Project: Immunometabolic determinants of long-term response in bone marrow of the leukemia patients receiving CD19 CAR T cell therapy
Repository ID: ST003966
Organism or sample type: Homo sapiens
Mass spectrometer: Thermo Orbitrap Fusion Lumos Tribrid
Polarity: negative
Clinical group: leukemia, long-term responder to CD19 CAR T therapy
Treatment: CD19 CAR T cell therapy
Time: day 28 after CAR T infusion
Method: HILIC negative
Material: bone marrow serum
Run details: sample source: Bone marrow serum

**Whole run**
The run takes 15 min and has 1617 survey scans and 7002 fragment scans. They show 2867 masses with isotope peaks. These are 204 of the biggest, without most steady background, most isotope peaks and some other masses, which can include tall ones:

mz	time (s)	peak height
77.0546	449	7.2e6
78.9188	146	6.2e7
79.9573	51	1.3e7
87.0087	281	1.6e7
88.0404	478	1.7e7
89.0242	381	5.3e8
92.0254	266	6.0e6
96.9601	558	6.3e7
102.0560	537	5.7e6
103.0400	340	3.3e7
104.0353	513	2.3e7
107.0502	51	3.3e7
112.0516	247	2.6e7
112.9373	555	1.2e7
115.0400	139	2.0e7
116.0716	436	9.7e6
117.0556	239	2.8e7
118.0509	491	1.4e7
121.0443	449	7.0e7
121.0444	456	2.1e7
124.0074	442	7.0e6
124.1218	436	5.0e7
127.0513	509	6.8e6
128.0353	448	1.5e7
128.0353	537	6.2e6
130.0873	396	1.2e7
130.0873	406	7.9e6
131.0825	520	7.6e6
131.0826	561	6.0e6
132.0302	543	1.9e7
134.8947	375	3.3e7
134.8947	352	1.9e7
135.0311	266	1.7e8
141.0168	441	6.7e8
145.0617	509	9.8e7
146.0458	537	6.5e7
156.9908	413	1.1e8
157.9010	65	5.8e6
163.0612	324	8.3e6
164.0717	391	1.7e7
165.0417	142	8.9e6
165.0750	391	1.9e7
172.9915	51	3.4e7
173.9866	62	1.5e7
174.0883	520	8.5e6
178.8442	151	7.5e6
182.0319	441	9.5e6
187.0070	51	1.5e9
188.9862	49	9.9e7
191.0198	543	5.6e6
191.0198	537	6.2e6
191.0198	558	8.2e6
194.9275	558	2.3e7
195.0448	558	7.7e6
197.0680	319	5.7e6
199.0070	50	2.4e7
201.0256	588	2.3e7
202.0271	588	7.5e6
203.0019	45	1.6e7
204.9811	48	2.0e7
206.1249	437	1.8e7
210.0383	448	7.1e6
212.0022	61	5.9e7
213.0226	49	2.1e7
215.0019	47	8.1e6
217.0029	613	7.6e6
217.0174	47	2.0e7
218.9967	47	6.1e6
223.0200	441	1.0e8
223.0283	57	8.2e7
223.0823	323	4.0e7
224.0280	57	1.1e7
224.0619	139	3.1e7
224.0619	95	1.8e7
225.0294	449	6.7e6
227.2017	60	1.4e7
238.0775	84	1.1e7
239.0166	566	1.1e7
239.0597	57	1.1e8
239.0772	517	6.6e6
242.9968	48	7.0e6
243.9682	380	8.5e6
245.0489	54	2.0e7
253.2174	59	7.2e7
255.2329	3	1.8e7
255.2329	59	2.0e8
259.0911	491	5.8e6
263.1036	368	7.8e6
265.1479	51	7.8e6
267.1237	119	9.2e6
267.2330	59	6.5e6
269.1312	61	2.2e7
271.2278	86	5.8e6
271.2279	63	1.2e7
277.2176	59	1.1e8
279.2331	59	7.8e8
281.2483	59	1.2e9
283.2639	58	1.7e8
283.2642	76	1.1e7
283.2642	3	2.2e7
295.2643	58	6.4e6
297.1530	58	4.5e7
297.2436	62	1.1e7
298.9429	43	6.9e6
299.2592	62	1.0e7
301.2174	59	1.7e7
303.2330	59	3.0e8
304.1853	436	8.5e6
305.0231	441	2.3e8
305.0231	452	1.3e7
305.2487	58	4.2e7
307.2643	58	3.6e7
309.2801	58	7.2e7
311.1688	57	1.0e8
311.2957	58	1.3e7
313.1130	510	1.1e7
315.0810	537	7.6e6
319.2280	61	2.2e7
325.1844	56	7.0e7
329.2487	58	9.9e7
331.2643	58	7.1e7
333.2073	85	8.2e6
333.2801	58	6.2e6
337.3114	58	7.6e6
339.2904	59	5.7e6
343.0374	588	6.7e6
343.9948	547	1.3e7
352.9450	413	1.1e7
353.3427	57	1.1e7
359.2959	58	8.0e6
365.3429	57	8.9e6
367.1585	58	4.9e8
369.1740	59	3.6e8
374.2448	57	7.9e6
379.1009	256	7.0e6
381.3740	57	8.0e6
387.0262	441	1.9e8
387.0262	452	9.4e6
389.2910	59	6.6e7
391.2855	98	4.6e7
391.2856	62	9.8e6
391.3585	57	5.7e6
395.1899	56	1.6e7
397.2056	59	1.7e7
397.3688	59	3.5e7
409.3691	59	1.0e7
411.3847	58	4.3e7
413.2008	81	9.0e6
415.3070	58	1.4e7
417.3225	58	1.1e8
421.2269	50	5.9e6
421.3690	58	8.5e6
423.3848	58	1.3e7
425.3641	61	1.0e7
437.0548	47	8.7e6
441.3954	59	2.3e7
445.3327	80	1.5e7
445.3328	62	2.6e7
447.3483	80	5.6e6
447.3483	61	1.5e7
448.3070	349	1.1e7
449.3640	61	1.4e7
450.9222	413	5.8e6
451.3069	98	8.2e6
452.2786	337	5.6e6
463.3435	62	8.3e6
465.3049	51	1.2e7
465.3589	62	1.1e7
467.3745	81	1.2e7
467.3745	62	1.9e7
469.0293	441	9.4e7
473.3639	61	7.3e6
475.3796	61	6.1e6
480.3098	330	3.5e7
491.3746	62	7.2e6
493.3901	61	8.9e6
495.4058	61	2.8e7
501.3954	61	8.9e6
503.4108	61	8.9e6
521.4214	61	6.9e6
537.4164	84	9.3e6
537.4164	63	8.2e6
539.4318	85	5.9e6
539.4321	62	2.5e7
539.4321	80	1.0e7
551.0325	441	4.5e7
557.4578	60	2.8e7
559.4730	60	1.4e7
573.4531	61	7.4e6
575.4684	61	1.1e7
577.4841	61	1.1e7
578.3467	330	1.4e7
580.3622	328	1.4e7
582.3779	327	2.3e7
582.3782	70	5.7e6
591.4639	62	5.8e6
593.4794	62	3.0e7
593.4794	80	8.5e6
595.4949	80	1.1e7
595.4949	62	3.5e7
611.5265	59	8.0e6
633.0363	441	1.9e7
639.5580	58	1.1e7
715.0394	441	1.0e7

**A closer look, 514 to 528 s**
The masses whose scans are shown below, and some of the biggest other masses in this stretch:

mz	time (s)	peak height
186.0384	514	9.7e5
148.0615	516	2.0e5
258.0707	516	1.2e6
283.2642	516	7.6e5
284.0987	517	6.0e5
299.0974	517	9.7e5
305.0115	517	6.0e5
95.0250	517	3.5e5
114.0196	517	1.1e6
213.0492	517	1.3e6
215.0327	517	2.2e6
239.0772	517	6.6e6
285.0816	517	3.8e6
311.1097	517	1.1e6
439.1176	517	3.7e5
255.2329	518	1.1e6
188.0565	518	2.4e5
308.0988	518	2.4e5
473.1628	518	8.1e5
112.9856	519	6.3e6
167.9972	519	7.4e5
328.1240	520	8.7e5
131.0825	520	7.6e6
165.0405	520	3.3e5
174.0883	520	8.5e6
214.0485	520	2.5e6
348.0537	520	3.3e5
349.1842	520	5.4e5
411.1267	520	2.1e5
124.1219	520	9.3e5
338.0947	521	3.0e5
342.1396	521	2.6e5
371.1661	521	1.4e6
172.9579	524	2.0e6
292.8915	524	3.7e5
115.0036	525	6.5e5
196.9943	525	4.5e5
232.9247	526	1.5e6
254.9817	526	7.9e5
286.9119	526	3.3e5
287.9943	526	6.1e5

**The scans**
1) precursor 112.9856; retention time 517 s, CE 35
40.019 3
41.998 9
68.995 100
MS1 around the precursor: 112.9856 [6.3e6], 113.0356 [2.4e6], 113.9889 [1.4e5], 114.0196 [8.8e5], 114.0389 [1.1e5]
Tentatively Trifluoroacetic acid, O=C(O)C(F)(F)F or a related isomer (C2HF3O2, [M-H]-). Likely class: Carboxylic acids and derivatives.
Ranked candidates for C2HF3O2 [M-H]-:
- Trifluoroacetic acid, O=C(O)C(F)(F)F, p=0.49
- none of these, p=0.51
Annotated peaks:
- 68.995 CF3-

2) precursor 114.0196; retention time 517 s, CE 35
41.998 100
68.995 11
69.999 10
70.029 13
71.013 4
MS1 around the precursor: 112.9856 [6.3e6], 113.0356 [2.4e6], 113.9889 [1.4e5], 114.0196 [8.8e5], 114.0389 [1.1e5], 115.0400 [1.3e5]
The ion is C4H4NO3-.
Annotated peaks:
- 41.998 CNO-
- 70.029 C3H4NO-
- 71.013 C3H3O2-

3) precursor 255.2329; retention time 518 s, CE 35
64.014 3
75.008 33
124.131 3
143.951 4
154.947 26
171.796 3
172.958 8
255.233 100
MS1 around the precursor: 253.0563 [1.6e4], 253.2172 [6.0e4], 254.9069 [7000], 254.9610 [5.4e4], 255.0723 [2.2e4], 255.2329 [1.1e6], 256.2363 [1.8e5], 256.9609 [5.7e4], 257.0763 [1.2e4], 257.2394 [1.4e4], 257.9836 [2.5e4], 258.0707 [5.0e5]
The ion is C16H31O2-.

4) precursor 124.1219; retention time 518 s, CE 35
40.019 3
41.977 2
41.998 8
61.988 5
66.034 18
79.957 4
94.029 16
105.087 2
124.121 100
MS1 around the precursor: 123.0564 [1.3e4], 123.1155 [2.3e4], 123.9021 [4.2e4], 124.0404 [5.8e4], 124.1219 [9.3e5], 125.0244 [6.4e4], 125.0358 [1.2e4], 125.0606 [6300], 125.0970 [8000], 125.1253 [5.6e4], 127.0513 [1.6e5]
Not annotated.

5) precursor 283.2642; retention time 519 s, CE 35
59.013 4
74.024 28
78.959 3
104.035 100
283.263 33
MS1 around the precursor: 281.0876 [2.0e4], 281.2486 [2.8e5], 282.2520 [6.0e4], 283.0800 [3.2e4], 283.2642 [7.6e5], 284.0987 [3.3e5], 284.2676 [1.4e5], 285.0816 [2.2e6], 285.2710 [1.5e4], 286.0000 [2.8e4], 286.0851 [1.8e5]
The ion is C18H35O2-. Some main peaks are unassigned, so the spectrum may be mixed.

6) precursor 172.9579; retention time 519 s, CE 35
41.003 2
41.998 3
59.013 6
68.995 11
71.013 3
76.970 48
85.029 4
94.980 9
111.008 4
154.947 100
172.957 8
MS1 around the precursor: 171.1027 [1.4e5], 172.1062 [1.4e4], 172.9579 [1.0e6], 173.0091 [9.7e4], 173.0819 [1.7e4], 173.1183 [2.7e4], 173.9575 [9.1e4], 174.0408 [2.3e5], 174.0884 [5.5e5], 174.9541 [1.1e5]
Likely inorganic or metal-containing ion.

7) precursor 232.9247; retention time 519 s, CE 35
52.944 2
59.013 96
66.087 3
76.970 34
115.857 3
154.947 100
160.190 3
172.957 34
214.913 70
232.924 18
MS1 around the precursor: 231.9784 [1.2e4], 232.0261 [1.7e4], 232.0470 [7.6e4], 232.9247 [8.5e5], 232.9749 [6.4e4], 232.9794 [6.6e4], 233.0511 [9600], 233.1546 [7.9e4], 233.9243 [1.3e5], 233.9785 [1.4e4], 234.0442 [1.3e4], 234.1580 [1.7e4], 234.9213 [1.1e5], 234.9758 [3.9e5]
Likely inorganic or metal-containing ion.

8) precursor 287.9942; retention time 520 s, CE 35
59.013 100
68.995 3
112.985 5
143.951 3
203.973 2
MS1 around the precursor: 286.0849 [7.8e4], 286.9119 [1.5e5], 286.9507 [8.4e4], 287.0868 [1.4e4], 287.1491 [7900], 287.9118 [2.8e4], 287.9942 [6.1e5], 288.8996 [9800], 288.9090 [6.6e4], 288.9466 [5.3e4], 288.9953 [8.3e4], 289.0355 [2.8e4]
By mass alone: 59.013 C2H3O2-. Ranked ion formulas (unconfirmed): C8H8N3O5P2-, score 0.41.

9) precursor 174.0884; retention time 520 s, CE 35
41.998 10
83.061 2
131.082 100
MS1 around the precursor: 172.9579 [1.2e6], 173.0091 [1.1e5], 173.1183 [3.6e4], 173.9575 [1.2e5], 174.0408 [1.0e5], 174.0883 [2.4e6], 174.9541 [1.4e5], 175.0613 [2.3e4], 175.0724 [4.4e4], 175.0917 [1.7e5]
The ion is C6H12N3O3-. Likely class: Carboxylic acids and derivatives.
Annotated peaks:
- 41.998 CNO-
- 131.082 C5H11N2O2-

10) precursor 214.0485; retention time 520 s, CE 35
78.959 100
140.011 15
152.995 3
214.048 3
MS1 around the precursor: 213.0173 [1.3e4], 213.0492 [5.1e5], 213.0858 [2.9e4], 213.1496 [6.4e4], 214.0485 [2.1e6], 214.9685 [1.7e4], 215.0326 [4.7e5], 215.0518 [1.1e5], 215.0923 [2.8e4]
The ion is C5H13NO6P-. Likely class: Glycerophospholipids.
Annotated peaks:
- 78.959 O3P-
- 140.011 C2H7NO4P-
- 214.048 precursor

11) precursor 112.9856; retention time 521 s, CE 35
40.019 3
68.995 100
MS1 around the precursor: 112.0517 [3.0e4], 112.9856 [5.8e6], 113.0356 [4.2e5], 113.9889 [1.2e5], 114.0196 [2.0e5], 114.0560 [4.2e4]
Tentatively Trifluoroacetic acid, O=C(O)C(F)(F)F or a related isomer (C2HF3O2, [M-H]-). Likely class: Carboxylic acids and derivatives.
Ranked candidates for C2HF3O2 [M-H]-:
- Trifluoroacetic acid, O=C(O)C(F)(F)F, p=0.49
- none of these, p=0.51
Annotated peaks:
- 68.995 CF3-

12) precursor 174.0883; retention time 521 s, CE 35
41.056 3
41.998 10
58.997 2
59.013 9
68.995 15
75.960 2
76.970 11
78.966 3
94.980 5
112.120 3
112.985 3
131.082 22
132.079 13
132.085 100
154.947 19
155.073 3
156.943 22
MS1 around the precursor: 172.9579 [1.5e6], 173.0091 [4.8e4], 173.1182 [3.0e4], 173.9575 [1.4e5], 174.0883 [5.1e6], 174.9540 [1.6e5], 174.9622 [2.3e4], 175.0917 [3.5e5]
Likely formula C6H13N3O3 ([M-H]-, ion C6H12N3O3-). Some main peaks are unassigned, so the spectrum may be mixed.

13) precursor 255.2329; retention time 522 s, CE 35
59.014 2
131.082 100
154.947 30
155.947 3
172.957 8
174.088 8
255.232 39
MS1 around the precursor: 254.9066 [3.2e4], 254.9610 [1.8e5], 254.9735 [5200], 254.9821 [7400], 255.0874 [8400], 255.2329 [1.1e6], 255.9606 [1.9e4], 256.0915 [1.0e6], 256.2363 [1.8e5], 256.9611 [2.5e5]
The ion is C16H31O2-. Some main peaks are unassigned, so the spectrum may be mixed.

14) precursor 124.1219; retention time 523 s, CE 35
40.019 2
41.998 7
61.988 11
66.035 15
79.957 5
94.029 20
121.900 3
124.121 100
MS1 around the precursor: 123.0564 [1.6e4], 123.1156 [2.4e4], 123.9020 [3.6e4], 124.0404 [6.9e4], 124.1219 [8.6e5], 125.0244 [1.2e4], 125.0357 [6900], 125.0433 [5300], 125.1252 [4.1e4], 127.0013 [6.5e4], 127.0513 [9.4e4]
Unassigned.

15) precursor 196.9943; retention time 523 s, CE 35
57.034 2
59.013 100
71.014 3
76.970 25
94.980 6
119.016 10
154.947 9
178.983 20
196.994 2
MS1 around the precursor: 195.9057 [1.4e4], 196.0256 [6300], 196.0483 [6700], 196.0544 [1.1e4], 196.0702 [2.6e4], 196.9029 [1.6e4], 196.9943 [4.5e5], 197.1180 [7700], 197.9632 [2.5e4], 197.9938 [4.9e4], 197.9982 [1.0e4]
Losses from the precursor: H2O to 178.983. Ranked ion formulas (unconfirmed): C5H9O4S2-, score 0.74. Top candidate: [M-H]- of C5H10O4S2. Under C5H9O4S2-: fragments: 178.983 C5H7O3S2-, 154.947 C2H3O4S2-, 119.016 C4H7O2S-, 94.980 CH3O3S-, 76.970 CHO2S-, 59.013 C2H3O2-.

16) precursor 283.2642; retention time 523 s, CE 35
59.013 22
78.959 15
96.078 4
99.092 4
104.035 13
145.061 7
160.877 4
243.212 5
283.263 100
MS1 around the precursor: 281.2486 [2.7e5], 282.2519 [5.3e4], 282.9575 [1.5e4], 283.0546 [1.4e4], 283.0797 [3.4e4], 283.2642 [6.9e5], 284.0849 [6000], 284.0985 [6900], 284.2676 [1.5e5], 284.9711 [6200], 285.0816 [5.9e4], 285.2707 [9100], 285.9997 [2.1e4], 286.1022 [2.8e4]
Likely formula C18H36O2 ([M-H]-, ion C18H35O2-).

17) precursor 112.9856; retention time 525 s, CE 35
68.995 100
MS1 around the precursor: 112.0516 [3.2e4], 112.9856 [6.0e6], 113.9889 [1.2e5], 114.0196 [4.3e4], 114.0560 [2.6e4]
Likely Trifluoroacetic acid, O=C(O)C(F)(F)F (C2HF3O2, [M-H]-). Likely class: Carboxylic acids and derivatives.
Ranked candidates for C2HF3O2 [M-H]-:
- Trifluoroacetic acid, O=C(O)C(F)(F)F, p=0.76
- none of these, p=0.24
Annotated peaks:
- 68.995 CF3-

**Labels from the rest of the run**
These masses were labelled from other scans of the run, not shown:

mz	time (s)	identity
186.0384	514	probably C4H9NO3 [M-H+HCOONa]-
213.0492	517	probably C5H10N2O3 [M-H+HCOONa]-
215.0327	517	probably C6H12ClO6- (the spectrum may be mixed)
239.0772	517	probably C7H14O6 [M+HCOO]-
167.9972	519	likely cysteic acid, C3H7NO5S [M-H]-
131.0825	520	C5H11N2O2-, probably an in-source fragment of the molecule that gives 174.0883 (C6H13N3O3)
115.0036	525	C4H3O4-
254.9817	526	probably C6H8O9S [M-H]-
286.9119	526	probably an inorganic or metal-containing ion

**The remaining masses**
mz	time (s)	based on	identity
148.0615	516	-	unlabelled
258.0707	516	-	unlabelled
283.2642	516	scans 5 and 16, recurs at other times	probably C18H36O2 [M-H]- (perhaps background, or a peak's tail)
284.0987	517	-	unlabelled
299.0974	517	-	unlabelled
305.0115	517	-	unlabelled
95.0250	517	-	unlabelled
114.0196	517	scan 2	C4H4NO3-
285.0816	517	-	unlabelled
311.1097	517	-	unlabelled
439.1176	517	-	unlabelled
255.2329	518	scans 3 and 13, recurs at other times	probably C16H31O2- (perhaps background, or a peak's tail)
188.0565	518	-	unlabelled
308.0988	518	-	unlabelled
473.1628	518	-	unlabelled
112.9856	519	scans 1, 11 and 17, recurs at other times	likely Trifluoroacetic acid, C2HF3O2 [M-H]-, usually a lab contaminant (perhaps background, or a peak's tail)
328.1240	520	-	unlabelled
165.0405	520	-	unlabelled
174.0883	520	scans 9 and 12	probably C6H13N3O3 [M-H]- (the spectrum may be mixed)
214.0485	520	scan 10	C5H13NO6P-
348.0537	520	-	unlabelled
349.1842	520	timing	probably [2M-H]- of the molecule that gives 174.0883 (C6H13N3O3)
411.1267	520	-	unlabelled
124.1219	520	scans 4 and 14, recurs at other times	unlabelled (perhaps background, or a peak's tail)
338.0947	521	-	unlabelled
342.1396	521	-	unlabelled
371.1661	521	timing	probably [2M+Na-2H]- of the molecule that gives 174.0883 (C6H13N3O3)
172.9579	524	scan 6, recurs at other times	probably an inorganic or metal-containing ion (perhaps background, or a peak's tail)
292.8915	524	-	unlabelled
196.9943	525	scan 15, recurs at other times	unlabelled (perhaps background, or a peak's tail)
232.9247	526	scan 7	probably an inorganic or metal-containing ion
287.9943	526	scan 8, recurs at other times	unlabelled (perhaps background, or a peak's tail)

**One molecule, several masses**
- At 520 s, 4 masses probably come from one molecule, C6H13N3O3: 174.0883 [M-H]-, 349.1842 [2M-H]-, 371.1661 [2M+Na-2H]- and 131.0825 fragment.